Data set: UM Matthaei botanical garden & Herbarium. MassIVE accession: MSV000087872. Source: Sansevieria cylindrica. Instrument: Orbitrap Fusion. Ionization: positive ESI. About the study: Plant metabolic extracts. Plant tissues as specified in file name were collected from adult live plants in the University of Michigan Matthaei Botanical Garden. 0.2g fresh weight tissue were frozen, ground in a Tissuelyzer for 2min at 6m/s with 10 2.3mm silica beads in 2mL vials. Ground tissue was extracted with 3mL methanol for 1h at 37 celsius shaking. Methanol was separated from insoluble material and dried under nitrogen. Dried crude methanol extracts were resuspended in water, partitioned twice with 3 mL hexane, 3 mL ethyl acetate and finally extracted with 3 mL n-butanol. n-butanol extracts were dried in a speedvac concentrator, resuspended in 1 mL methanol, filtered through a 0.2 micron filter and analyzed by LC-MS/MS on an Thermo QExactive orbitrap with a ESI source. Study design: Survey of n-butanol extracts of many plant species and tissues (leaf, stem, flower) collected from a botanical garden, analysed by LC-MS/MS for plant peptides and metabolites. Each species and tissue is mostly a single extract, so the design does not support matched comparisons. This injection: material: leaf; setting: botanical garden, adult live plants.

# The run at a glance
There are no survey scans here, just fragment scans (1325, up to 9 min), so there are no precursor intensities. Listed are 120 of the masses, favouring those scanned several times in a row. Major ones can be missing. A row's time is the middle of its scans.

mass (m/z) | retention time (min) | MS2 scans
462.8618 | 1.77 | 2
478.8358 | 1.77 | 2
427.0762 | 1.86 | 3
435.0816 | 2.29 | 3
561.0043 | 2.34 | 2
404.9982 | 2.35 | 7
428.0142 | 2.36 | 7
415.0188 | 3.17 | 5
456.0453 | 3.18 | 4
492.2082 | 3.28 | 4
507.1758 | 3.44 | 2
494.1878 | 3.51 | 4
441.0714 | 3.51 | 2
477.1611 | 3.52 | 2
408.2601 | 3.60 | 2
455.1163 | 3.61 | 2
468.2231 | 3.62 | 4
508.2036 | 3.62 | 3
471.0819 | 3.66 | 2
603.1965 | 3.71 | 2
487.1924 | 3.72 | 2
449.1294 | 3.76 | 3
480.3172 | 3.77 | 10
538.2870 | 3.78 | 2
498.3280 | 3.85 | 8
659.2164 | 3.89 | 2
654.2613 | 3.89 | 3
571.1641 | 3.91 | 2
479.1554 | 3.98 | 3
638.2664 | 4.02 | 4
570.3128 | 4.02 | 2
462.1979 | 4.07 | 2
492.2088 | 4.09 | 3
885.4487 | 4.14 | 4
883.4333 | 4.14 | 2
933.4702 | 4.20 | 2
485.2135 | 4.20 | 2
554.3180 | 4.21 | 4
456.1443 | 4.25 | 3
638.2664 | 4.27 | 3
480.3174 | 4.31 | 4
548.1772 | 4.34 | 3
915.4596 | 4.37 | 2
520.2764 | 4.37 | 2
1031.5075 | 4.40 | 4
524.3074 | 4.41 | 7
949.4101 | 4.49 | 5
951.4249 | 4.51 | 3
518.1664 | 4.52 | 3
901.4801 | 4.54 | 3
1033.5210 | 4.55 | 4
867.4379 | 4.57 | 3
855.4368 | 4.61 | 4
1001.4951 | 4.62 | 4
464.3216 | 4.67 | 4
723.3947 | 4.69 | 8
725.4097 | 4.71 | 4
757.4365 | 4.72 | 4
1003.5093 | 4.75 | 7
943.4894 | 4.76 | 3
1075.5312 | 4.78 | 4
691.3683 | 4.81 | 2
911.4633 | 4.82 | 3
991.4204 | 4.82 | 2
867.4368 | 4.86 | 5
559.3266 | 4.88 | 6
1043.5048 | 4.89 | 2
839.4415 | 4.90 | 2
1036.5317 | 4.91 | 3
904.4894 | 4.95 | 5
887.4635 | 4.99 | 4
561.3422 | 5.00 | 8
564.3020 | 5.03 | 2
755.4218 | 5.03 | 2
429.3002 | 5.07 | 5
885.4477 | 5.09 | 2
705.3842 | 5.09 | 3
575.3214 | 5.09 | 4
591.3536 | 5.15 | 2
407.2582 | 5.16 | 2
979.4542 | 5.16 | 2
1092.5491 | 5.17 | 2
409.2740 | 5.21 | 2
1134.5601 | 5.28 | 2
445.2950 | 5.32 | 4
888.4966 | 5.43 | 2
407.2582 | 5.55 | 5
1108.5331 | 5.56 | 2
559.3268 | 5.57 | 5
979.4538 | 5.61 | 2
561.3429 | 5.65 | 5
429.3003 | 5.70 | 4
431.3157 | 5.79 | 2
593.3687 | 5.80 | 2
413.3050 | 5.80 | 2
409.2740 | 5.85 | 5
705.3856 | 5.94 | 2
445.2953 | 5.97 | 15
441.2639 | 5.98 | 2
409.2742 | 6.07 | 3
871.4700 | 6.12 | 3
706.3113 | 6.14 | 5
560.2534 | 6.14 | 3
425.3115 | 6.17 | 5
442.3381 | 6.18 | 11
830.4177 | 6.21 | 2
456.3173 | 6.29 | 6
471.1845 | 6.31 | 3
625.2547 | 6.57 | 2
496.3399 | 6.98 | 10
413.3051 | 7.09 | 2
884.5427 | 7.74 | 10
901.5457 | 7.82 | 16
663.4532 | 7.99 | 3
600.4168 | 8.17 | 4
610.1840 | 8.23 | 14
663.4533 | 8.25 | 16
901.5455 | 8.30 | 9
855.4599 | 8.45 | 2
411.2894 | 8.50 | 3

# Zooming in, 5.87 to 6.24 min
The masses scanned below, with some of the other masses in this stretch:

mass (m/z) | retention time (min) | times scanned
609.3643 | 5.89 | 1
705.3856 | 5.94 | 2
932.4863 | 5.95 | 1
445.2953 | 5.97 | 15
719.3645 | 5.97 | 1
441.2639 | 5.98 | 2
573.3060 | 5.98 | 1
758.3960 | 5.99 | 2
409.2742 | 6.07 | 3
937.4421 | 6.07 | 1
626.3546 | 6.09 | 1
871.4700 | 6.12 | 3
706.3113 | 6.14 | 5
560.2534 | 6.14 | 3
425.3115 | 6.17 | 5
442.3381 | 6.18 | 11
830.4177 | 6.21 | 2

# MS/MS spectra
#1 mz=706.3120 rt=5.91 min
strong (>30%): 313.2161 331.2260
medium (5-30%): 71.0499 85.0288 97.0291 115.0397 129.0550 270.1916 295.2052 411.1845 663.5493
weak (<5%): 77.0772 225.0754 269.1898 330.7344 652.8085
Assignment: Likely formula C32H48O14S ([M+NH4]+, ion C32H52NO14S+). Class: Steroids and steroid derivatives.
Annotated peaks:
71.0499: C4H7O+
85.0288: C4H5O2+
97.0291: C5H5O2+
115.0397: C5H7O3+
129.0550: C6H9O3+
225.0754: C11H13O5+
269.1898: C19H25O+
295.2052: C21H27O+
313.2161: C21H29O2+
331.2260: C21H31O3+
Possible structures for C32H48O14S [M+NH4]+ (probability):
0.21 CC(=O)C1=CCC2C3CC=C4CC(OS(=O)(=O)O)CC(OC5OCC(O)C(O)C5OC5OC(C)C(O)C(O)C5O)C4(C)C3CCC12C (in silico)
0.79 something else

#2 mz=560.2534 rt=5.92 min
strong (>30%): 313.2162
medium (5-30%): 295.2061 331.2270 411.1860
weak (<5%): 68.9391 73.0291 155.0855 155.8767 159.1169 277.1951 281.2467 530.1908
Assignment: Ranked ion formulas (unconfirmed): C22H42NO15+, score 0.38.

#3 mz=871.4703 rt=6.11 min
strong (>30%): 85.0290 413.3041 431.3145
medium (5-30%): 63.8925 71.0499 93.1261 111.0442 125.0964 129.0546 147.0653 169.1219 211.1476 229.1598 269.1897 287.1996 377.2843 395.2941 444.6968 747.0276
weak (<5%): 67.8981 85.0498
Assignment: Likely formula C44H70O17 ([M+H]+, ion C44H71O17+).
Annotated peaks:
71.0499: C4H7O+
85.0290: C4H5O2+
111.0442: C6H7O2+
125.0964: C8H13O+
129.0546: C6H9O3+
147.0653: C6H11O4+
169.1219: C10H17O2+
211.1476: C16H19+
229.1598: C16H21O+
269.1897: C19H25O+
287.1996: C19H27O2+
377.2843: C27H37O+
395.2941: C27H39O2+
413.3041: C27H41O3+
431.3145: C27H43O4+

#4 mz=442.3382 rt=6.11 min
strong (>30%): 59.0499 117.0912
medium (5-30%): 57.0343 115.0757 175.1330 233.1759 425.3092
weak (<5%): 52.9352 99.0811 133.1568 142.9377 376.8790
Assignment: Likely PPG (7), CC(O)COC(C)COC(C)COC(C)COC(C)COC(C)COC(C)CO (C21H44O8, [M+NH4]+).
Annotated peaks:
57.0343: C3H5O+
59.0499: C3H7O+
99.0811: C6H11O+
115.0757: C6H11O2+
117.0912: C6H13O2+
175.1330: C9H19O3+
233.1759: C12H25O4+
425.3092: C21H45O8+ (NH3 lost)
Possible structures for C21H44O8 [M+NH4]+ (probability):
0.86 PPG (7), CC(O)COC(C)COC(C)COC(C)COC(C)COC(C)COC(C)CO
0.03 CC(O)COCC(C)OCC(C)OCC(C)OCC(C)OCC(C)OCC(C)O
0.11 something else

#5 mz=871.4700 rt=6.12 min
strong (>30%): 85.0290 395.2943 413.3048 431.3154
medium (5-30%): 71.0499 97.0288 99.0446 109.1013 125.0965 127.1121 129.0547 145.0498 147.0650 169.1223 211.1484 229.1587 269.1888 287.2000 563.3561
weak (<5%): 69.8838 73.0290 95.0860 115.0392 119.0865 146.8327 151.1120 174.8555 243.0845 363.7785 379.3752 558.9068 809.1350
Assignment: Likely formula C44H70O17 ([M+H]+, ion C44H71O17+).
Annotated peaks:
71.0499: C4H7O+
73.0290: C3H5O2+
85.0290: C4H5O2+
97.0288: C5H5O2+
99.0446: C5H7O2+
109.1013: C8H13+
115.0392: C5H7O3+
125.0965: C8H13O+
127.1121: C8H15O+
129.0547: C6H9O3+
145.0498: C6H9O4+
147.0650: C6H11O4+
151.1120: C10H15O+
169.1223: C10H17O2+
211.1484: C16H19+
229.1587: C16H21O+
269.1888: C19H25O+
287.2000: C19H27O2+
395.2943: C27H39O2+
413.3048: C27H41O3+
431.3154: C27H43O4+
563.3561: C32H51O8+

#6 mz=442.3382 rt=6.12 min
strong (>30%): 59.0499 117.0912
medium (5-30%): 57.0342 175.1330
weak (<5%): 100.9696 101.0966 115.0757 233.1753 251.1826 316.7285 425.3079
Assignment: Likely PPG (7), CC(O)COC(C)COC(C)COC(C)COC(C)COC(C)COC(C)CO (C21H44O8, [M+NH4]+). Class: Organooxygen compounds.
Annotated peaks:
57.0342: C3H5O+
59.0499: C3H7O+
117.0912: C6H13O2+
175.1330: C9H19O3+
Possible structures for C21H44O8 [M+NH4]+ (probability):
0.86 PPG (7), CC(O)COC(C)COC(C)COC(C)COC(C)COC(C)COC(C)CO
0.03 CC(O)COCC(C)OCC(C)OCC(C)OCC(C)OCC(C)OCC(C)O
0.11 something else

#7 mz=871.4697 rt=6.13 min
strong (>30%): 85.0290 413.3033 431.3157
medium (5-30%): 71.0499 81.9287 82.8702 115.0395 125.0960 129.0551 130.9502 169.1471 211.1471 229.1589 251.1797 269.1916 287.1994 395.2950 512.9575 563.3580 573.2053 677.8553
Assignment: Likely formula C44H70O17 ([M+H]+, ion C44H71O17+). Class: Steroids and steroid derivatives.
Annotated peaks:
71.0499: C4H7O+
85.0290: C4H5O2+
115.0395: C5H7O3+
125.0960: C8H13O+
129.0551: C6H9O3+
229.1589: C16H21O+
251.1797: C19H23+
269.1916: C19H25O+
287.1994: C19H27O2+
395.2950: C27H39O2+
413.3033: C27H41O3+
431.3157: C27H43O4+
563.3580: C32H51O8+
573.2053: C22H37O17+

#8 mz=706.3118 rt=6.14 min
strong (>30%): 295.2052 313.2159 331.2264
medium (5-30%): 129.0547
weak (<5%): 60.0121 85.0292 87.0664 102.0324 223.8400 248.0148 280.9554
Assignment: Likely formula C32H48O14S ([M+NH4]+, ion C32H52NO14S+).
Annotated peaks:
85.0292: C4H5O2+
129.0547: C6H9O3+
295.2052: C21H27O+
313.2159: C21H29O2+
331.2264: C21H31O3+
Possible structures for C32H48O14S [M+NH4]+ (probability):
0.21 CC(=O)C1=CCC2C3CC=C4CC(OS(=O)(=O)O)CC(OC5OCC(O)C(O)C5OC5OC(C)C(O)C(O)C5O)C4(C)C3CCC12C (in silico)
0.79 something else

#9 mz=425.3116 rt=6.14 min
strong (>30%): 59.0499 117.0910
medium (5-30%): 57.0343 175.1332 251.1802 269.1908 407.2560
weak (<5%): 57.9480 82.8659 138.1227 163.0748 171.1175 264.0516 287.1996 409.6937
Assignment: Comes out with scan 4, and together they fit one molecule, C21H44O8, as [M+NH4]+ there and [M+H]+ here. PPG (7), CC(O)COC(C)COC(C)COC(C)COC(C)COC(C)COC(C)CO; C21H44O8, [M+H]+. No standard was run.
Annotated peaks:
57.0343: C3H5O+
59.0499: C3H7O+
117.0910: C6H13O2+
163.0748: C10H11O2+
175.1332: C9H19O3+
Possible structures for C21H44O8 [M+H]+ (probability):
0.94 PPG (7), CC(O)COC(C)COC(C)COC(C)COC(C)COC(C)COC(C)CO
0.06 something else

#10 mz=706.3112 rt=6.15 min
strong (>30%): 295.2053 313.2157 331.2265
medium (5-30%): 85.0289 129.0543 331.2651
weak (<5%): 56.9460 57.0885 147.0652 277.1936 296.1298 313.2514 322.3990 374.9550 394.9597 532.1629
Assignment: Likely formula C32H48O14S ([M+NH4]+, ion C32H52NO14S+). Class: Steroids and steroid derivatives.
Annotated peaks:
85.0289: C4H5O2+
129.0543: C6H9O3+
295.2053: C21H27O+
296.1298: C18H18NO3+
313.2157: C21H29O2+
331.2265: C21H31O3+
Possible structures for C32H48O14S [M+NH4]+ (probability):
0.21 CC(=O)C1=CCC2C3CC=C4CC(OS(=O)(=O)O)CC(OC5OCC(O)C(O)C5OC5OC(C)C(O)C(O)C5O)C4(C)C3CCC12C (in silico)
0.79 something else

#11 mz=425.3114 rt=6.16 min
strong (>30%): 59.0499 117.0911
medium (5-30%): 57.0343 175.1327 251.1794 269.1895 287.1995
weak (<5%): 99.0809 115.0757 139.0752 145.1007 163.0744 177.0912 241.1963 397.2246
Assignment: Appears at about the same time as scan 4, and the two masses fit one molecule, C21H44O8, as [M+NH4]+ there and [M+H]+ here. [M+H]+ of C21H44O8. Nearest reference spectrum PPG (7), CC(O)COC(C)COC(C)COC(C)COC(C)COC(C)COC(C)CO; the fit is partial, so an isomer is as likely.
Annotated peaks:
57.0343: C3H5O+
59.0499: C3H7O+
99.0809: C6H11O+
115.0757: C6H11O2+
117.0911: C6H13O2+
175.1327: C9H19O3+

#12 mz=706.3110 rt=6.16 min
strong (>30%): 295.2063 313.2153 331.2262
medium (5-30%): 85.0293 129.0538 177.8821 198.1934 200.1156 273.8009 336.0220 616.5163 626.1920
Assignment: Likely formula C32H48O14S ([M+NH4]+, ion C32H52NO14S+).
Annotated peaks:
85.0293: C4H5O2+
129.0538: C6H9O3+
295.2063: C21H27O+
313.2153: C21H29O2+
331.2262: C21H31O3+
336.0220: C7H14NO12S+
Possible structures for C32H48O14S [M+NH4]+ (probability):
0.21 CC(=O)C1=CCC2C3CC=C4CC(OS(=O)(=O)O)CC(OC5OCC(O)C(O)C5OC5OC(C)C(O)C(O)C5O)C4(C)C3CCC12C (in silico)
0.79 something else

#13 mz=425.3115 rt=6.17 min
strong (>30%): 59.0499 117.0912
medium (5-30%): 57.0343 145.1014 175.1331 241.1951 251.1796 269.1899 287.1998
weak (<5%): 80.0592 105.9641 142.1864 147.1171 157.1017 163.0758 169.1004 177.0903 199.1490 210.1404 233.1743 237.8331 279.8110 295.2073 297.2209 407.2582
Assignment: Appears at about the same time as scan 4, and the two masses fit one molecule, C21H44O8, as [M+NH4]+ there and [M+H]+ here. Likely PPG (7), CC(O)COC(C)COC(C)COC(C)COC(C)COC(C)COC(C)CO (C21H44O8, [M+H]+). Class: Organooxygen compounds.
Annotated peaks:
57.0343: C3H5O+
59.0499: C3H7O+
117.0912: C6H13O2+
145.1014: C11H13+
163.0758: C10H11O2+
175.1331: C9H19O3+
177.0903: C11H13O2+
Possible structures for C21H44O8 [M+H]+ (probability):
0.82 PPG (7), CC(O)COC(C)COC(C)COC(C)COC(C)COC(C)COC(C)CO
0.10 CC(O)COCC(C)OCC(C)OCC(C)OCC(C)OCC(C)OCC(C)O
0.08 something else

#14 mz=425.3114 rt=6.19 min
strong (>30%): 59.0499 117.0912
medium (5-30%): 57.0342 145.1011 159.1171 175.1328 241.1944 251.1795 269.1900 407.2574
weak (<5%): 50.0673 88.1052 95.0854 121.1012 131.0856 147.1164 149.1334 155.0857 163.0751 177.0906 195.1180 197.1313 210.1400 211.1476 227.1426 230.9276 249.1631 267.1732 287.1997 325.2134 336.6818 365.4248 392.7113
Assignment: Elutes with scan 4, and the two masses fit one molecule, C21H44O8, as [M+NH4]+ there and [M+H]+ here. Likely PPG (7), CC(O)COC(C)COC(C)COC(C)COC(C)COC(C)COC(C)CO (C21H44O8, [M+H]+).
Annotated peaks:
57.0342: C3H5O+
59.0499: C3H7O+
117.0912: C6H13O2+
145.1011: C11H13+
159.1171: C12H15+
163.0751: C10H11O2+
175.1328: C9H19O3+
Possible structures for C21H44O8 [M+H]+ (probability):
0.82 PPG (7), CC(O)COC(C)COC(C)COC(C)COC(C)COC(C)COC(C)CO
0.11 CC(O)COCC(C)OCC(C)OCC(C)OCC(C)OCC(C)OCC(C)O
0.07 something else

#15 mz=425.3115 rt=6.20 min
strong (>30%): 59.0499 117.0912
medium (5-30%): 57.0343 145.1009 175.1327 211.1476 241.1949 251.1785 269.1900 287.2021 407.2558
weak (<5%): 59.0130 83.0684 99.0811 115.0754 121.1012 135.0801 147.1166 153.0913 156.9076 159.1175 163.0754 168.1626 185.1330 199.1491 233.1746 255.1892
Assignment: Elutes with scan 4, and together they fit one molecule, C21H44O8, as [M+NH4]+ there and [M+H]+ here. [M+H]+ of C21H44O8. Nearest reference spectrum PPG (7), CC(O)COC(C)COC(C)COC(C)COC(C)COC(C)COC(C)CO; the fit is partial, so an isomer is as likely.
Annotated peaks:
57.0343: C3H5O+
59.0499: C3H7O+
99.0811: C6H11O+
115.0754: C6H11O2+
117.0912: C6H13O2+
175.1327: C9H19O3+
233.1746: C12H25O4+

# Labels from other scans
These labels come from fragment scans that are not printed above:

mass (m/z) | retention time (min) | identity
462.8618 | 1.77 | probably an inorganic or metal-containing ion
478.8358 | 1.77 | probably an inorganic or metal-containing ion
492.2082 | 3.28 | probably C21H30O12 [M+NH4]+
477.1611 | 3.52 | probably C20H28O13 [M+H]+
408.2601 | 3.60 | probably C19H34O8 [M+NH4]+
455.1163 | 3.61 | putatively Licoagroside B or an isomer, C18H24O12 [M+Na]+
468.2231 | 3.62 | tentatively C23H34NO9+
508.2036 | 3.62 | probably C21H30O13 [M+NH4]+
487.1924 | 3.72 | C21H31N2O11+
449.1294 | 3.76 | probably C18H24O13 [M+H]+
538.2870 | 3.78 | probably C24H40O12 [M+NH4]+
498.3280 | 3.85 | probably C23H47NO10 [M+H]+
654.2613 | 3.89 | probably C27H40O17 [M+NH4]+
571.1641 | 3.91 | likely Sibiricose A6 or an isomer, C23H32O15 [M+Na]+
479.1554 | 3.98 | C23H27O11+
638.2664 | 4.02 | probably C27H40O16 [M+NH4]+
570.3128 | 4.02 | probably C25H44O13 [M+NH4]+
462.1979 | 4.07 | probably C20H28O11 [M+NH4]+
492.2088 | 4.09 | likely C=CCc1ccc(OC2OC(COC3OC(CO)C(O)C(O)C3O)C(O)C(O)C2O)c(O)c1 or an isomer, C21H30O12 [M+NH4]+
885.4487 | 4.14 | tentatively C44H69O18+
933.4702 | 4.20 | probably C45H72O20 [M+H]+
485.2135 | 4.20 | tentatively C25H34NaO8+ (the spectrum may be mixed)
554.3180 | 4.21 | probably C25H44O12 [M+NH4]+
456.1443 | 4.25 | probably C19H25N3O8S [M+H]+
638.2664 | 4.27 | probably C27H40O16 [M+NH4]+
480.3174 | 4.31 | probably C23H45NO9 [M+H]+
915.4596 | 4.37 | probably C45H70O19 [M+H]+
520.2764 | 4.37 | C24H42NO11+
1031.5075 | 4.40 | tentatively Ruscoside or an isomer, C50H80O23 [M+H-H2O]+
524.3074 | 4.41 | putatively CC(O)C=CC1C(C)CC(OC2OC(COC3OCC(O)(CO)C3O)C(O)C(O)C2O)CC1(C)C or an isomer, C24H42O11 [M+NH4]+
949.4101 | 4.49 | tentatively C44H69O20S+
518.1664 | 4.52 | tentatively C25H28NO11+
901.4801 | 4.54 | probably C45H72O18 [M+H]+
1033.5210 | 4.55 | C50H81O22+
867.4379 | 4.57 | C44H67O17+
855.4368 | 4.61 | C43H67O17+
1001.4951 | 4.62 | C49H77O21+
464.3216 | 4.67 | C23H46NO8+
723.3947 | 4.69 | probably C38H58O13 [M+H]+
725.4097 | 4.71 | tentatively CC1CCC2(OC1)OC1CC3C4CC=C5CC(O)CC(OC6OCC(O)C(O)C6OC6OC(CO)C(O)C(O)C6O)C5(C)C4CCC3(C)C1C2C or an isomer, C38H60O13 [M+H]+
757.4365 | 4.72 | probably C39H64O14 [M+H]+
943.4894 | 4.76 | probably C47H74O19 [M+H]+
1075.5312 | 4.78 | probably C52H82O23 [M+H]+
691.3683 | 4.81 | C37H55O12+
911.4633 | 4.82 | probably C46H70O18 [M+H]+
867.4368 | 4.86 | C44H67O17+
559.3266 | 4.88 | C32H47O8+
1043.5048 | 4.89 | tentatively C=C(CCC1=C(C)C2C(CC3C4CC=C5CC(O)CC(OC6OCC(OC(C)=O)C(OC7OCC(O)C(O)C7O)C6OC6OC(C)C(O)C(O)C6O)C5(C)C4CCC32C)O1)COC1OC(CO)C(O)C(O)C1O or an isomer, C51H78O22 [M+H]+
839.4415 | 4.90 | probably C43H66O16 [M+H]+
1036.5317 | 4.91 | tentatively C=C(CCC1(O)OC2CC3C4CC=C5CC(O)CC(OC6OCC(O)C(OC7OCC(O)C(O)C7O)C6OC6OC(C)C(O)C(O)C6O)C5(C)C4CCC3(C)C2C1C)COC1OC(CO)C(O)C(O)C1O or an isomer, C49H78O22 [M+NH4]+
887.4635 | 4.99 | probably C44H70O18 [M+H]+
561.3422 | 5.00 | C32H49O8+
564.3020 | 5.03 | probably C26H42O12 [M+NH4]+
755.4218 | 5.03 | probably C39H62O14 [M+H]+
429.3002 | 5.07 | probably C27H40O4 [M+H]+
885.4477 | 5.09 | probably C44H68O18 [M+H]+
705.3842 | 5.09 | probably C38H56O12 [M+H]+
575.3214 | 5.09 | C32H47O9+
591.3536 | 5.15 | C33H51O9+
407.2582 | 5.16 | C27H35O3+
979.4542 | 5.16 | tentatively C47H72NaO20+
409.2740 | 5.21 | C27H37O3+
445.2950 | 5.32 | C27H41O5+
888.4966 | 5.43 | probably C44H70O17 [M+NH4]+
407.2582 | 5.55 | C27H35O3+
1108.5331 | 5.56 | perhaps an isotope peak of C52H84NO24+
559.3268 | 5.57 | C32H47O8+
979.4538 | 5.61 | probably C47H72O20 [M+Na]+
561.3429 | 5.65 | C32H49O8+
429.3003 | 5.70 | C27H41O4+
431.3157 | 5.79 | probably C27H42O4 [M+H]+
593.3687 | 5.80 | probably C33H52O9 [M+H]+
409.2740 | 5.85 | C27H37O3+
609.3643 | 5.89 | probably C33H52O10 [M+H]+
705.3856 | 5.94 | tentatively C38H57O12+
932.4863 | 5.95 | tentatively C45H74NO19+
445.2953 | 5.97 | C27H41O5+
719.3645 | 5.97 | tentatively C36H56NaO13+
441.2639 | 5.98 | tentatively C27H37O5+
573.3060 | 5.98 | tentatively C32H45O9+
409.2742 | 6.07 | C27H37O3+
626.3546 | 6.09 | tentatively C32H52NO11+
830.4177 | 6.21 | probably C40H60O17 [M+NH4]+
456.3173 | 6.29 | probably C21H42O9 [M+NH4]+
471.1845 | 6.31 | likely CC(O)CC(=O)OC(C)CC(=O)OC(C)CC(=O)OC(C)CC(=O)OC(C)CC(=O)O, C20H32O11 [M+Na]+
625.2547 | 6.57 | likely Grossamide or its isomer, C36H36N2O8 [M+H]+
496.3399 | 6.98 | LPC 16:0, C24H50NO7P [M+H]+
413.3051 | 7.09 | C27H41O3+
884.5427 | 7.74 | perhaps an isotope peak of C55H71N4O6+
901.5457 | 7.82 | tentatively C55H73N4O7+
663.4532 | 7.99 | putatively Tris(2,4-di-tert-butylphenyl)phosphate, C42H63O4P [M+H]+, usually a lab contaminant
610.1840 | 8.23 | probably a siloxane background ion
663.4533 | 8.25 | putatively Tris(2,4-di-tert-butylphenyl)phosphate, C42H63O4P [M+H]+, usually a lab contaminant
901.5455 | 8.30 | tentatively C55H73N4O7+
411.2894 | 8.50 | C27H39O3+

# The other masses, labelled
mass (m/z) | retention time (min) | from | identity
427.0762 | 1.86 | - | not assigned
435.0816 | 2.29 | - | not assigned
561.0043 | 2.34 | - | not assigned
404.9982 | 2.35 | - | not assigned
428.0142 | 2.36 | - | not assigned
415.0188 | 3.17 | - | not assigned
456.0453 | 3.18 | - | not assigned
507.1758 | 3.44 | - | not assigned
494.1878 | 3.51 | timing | probably [M+NH4]+ of the molecule that gives 477.1611 (C20H28O13)
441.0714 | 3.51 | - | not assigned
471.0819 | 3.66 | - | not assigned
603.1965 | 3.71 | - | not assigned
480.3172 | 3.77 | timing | probably [M+H-H2O]+ of the molecule that gives 498.3280 (C23H47NO10)
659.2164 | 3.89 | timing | probably [M+Na]+ of the molecule that gives 654.2613 (C27H40O17)
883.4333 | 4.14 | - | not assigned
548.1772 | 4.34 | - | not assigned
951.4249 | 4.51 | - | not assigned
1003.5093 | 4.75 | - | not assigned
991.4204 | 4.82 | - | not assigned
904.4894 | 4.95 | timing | probably [M+NH4]+ of the molecule that gives 887.4635 (C44H70O18)
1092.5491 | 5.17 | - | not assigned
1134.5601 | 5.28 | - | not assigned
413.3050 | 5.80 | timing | probably [M+H-H2O]+ of the molecule that gives 431.3157 (C27H42O4)
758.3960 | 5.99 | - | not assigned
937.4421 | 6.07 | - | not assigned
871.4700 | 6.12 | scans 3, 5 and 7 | probably C44H70O17 [M+H]+
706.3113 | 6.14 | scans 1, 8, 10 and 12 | probably C32H48O14S [M+NH4]+
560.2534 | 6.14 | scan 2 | not assigned
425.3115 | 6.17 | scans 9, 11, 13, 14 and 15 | PPG (7), C21H44O8 [M+H]+, usually a lab contaminant
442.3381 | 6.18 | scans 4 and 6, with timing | probably [M+NH4]+ of the molecule that gives 425.3115 (PPG (7)), usually a lab contaminant
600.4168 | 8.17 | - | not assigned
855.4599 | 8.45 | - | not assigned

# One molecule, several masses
- At 3.52 min, 2 masses probably come from one molecule, C20H28O13: 477.1611 [M+H]+ and 494.1878 [M+NH4]+.
- At 3.85 min, 2 masses probably come from one molecule, C23H47NO10: 498.3280 [M+H]+ and 480.3172 [M+H-H2O]+.
- At 3.89 min, 2 masses probably come from one molecule, C27H40O17: 654.2613 [M+NH4]+ and 659.2164 [M+Na]+.
- At 4.99 min, 2 masses probably come from one molecule, C44H70O18: 887.4635 [M+H]+ and 904.4894 [M+NH4]+.
- At 5.79 min, 2 masses probably come from one molecule, C27H42O4: 431.3157 [M+H]+ and 413.3050 [M+H-H2O]+.
- At 6.17 min, 2 masses probably come from one molecule, PPG (7) (C21H44O8), usually a lab contaminant: 425.3115 [M+H]+ and 442.3381 [M+NH4]+.